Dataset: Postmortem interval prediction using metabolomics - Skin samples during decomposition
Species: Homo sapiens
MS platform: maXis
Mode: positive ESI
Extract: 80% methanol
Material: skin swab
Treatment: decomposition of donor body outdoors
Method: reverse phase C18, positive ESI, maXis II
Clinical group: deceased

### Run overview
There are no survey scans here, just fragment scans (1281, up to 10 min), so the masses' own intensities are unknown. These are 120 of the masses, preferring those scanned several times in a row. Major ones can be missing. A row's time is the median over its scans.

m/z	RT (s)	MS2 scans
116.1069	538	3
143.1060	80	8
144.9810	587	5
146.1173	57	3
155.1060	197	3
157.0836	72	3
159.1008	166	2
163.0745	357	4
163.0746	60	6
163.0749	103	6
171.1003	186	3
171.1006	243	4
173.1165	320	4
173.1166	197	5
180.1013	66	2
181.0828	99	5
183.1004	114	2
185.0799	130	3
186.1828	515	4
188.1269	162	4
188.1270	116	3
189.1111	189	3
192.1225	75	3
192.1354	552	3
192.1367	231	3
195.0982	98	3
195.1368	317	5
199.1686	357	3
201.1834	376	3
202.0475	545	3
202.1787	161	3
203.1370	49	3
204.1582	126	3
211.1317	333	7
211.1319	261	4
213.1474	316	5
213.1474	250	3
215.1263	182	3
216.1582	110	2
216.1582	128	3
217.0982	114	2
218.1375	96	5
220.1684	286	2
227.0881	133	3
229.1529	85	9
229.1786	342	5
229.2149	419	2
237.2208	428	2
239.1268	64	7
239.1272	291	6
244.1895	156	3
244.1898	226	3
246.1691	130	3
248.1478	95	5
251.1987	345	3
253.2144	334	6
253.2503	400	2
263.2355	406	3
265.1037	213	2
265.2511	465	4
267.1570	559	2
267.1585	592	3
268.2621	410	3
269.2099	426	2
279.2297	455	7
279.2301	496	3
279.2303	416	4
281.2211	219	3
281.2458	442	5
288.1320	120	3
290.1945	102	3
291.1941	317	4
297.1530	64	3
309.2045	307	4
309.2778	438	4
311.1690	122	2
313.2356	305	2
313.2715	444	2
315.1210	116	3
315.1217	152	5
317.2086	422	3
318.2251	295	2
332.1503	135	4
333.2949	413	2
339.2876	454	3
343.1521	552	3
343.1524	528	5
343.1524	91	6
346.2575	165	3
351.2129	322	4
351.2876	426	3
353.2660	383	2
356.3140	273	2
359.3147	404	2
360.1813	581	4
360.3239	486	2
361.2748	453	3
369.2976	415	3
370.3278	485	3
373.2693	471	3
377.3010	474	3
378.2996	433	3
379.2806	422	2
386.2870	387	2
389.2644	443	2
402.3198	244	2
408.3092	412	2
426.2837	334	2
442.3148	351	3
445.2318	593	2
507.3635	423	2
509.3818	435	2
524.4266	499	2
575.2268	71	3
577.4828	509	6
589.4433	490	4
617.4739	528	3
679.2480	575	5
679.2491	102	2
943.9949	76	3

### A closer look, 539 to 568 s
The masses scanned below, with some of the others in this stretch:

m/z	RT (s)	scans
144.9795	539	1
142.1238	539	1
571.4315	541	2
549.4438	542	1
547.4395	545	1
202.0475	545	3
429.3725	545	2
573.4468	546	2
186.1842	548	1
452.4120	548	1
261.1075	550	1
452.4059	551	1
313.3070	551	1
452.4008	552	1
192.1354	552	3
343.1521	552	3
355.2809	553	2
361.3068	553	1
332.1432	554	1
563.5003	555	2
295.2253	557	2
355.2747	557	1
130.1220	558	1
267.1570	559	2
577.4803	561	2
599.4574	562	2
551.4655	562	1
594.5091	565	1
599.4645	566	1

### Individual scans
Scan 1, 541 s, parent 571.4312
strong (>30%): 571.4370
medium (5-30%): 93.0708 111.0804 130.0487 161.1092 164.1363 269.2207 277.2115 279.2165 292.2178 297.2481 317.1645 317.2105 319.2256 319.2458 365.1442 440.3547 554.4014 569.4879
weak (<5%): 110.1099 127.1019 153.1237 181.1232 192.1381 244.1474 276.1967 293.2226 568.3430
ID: Ranked ion formulas (unconfirmed): C31H59N2O7+, score 0.84. Assuming C31H59N2O7+: assigned ions: 554.4014 C31H56NO7+, 440.3547 C29H46NO2+, 319.2458 C17H35O5+, 319.2256 C15H31N2O5+, 317.2105 C15H29N2O5+, 293.2226 C17H29N2O2+, 279.2165 C14H31O5+, 277.2115 C13H29N2O4+, 276.1967 C17H26NO2+, 269.2207 C15H29N2O2+, 192.1381 C12H18NO+, 181.1232 C11H17O2+, 161.1092 C10H13N2+, 130.0487 C5H8NO3+, 111.0804 C7H11O+, 93.0708 C7H9+. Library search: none.

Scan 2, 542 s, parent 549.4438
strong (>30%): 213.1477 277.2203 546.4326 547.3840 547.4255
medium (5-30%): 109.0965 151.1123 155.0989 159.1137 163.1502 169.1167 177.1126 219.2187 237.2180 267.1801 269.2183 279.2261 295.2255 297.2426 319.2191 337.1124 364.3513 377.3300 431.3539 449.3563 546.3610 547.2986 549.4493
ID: Tentative composition C32H62NaO5+. Another ion of the same compound would help confirm this. Much of the strong signal is not assigned to this ion.

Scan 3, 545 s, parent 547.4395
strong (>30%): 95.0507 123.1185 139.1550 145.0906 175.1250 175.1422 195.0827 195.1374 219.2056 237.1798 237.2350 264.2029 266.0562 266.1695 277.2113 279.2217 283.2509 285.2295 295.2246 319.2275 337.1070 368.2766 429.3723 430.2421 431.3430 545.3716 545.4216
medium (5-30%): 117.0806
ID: Low-mass fragments fit 123.1185 C9H15+, 95.0507 C6H7O+. No confident formula. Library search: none.

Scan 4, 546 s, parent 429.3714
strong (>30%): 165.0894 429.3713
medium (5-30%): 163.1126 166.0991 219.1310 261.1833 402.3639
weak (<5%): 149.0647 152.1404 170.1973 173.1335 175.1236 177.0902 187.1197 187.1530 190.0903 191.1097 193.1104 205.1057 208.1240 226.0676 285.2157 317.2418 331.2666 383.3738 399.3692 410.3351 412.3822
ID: The ion is C29H49O2+. (p = 0.91).
Peak formulas, by exact mass:
163.1126 = C11H15O+
165.0894 = C10H13O2+
173.1335 = C13H17+
177.0902 = C11H13O2+
261.1833 = C17H25O2+
331.2666 = C22H35O2+
429.3713 = precursor

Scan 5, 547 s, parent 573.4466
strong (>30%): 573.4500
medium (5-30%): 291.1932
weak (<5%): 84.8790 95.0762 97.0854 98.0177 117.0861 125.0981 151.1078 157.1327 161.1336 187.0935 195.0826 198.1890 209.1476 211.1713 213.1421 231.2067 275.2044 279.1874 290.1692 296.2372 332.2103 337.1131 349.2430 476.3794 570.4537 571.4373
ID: Tentative composition C34H62NaO5+. Another ion of the same compound would help confirm this.

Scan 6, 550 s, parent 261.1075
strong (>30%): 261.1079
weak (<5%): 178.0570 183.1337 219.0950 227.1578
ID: Tentative composition C13H18NaO4+. Another ion of the same compound would help confirm this.

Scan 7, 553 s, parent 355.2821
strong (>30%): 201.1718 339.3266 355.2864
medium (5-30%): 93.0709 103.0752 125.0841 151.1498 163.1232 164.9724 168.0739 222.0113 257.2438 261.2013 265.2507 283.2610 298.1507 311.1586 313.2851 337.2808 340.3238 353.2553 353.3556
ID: Tentative composition C21H39O4+. This scan alone may not settle the call.

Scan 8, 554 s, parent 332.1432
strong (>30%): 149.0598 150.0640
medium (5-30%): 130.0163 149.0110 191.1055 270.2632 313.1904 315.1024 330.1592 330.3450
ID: Tentative composition C16H23NNaO5+. Another ion of the same compound would help confirm this. (p = 0.58).
Peak formulas, by exact mass:
149.0598 = C9H9O2+

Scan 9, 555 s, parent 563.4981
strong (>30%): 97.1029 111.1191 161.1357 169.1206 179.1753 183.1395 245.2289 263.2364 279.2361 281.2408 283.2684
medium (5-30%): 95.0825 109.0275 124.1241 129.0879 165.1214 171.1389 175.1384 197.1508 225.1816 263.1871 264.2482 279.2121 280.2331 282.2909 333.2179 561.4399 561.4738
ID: Tentative composition C36H67O4+. This scan alone may not settle the call. Much of the strong signal is not assigned to this ion.

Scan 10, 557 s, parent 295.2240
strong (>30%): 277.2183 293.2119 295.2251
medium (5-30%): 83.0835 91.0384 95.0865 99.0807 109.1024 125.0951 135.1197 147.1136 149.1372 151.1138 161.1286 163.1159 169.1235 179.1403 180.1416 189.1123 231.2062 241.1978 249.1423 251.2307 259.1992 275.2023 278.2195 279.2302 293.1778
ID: Tentative composition C18H31O3+.

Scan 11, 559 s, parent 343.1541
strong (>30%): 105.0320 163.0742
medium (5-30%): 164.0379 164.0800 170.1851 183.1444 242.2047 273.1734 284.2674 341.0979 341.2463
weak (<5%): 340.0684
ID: Likely formula C20H22O5 ([M+H]+, ion C20H23O5+). (p = 0.93).
Peak formulas, by exact mass:
105.0320 = C7H5O+
163.0742 = C10H11O2+
Possible structures for C20H22O5 [M+H]+ (probability):
Di(propylene glycol) dibenzoate, CC(COCC(C)OC(=O)c1ccccc1)OC(=O)c1ccccc1, p=0.43
2-(2-benzoyloxypropoxy)propyl benzoate, CC(COC(=O)c1ccccc1)OCC(C)OC(=O)c1ccccc1, p=0.24
3-(3-benzoyloxypropoxy)propyl benzoate, O=C(OCCCOCCCOC(=O)c1ccccc1)c1ccccc1, p=0.12
3-(2-benzoyloxypropoxy)propyl benzoate, CC(COCCCOC(=O)c1ccccc1)OC(=O)c1ccccc1, p=0.04
other, p=0.17

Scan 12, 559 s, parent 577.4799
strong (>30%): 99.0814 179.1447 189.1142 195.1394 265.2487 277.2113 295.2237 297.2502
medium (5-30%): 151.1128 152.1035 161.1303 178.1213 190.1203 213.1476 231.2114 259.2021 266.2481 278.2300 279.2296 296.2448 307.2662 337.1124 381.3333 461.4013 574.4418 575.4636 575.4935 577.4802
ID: Tentative composition C36H65O5+. (p = 0.67).
Peak formulas, by exact mass:
99.0814 = C6H11O+
151.1128 = C10H15O+
179.1447 = C12H19O+
189.1142 = C9H17O4+
195.1394 = C12H19O2+
213.1476 = C12H21O3+
231.2114 = C17H27+
279.2296 = C18H31O2+
295.2237 = C18H31O3+
307.2662 = C20H35O2+
381.3333 = C24H45O3+
461.4013 = C30H53O3+
577.4802 = precursor

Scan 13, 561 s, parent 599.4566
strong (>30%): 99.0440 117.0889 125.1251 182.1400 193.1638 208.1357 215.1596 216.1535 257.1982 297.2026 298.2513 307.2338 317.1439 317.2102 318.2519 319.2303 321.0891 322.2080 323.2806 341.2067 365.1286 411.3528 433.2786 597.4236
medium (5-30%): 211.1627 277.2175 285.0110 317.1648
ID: Tentative composition C36H64NaO5+. Another ion of the same compound would help confirm this.

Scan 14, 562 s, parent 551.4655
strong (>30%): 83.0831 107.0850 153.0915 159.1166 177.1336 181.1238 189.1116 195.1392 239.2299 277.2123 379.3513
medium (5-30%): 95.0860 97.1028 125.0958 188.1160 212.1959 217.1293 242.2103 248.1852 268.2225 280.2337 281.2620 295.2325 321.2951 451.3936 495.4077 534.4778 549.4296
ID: The ion is C34H63O5+. This scan alone may not settle the call. Much of the strong signal is not assigned to this ion.

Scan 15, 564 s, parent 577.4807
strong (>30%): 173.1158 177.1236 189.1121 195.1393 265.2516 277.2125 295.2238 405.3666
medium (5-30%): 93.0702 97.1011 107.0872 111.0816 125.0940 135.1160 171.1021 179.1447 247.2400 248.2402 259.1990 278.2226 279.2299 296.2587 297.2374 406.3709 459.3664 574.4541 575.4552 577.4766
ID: The ion is C36H65O5+. (p = 0.98).
Peak formulas, by exact mass:
93.0702 = C7H9+
97.1011 = C7H13+
107.0872 = C8H11+
111.0816 = C7H11O+
135.1160 = C10H15+
171.1021 = C9H15O3+
173.1158 = C9H17O3+
179.1447 = C12H19O+
189.1121 = C9H17O4+
195.1393 = C12H19O2+
247.2400 = C18H31+
265.2516 = C18H33O+
279.2299 = C18H31O2+
295.2238 = C18H31O3+
577.4766 = precursor

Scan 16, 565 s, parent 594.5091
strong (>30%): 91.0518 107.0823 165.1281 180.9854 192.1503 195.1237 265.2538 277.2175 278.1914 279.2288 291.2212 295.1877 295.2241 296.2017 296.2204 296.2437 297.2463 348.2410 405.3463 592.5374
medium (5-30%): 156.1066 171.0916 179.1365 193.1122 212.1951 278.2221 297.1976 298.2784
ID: Tentative composition C36H68NO5+.

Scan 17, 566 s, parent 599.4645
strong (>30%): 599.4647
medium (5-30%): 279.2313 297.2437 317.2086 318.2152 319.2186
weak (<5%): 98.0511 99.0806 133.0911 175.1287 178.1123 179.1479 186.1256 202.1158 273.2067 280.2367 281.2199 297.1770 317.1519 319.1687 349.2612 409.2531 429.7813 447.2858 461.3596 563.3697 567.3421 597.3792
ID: Tentative composition C38H63O5+. This scan alone may not settle the call.

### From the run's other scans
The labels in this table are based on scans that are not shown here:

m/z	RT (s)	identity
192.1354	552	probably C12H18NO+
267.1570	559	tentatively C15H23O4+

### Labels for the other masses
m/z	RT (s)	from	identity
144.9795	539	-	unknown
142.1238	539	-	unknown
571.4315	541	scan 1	unknown
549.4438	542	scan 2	tentatively C32H62NaO5+ (the spectrum may be mixed)
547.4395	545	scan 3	unknown
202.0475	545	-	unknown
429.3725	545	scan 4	C29H49O2+
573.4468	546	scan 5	tentatively C34H62NaO5+
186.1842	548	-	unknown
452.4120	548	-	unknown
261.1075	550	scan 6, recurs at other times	tentatively C13H18NaO4+ (perhaps background, or a peak's tail)
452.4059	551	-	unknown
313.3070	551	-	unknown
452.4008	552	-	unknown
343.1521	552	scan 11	probably C20H22O5 [M+H]+
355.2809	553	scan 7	tentatively C21H39O4+
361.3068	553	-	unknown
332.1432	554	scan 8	tentatively C16H23NNaO5+
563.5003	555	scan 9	tentatively C36H67O4+ (the spectrum may be mixed)
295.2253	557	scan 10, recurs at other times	tentatively C18H31O3+ (perhaps background, or a peak's tail)
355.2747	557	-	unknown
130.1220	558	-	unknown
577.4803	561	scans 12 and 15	tentatively C36H65O5+
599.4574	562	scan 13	tentatively C36H64NaO5+
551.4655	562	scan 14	probably C34H63O5+ (the spectrum may be mixed)
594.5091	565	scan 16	tentatively C36H68NO5+
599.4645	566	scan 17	tentatively C38H63O5+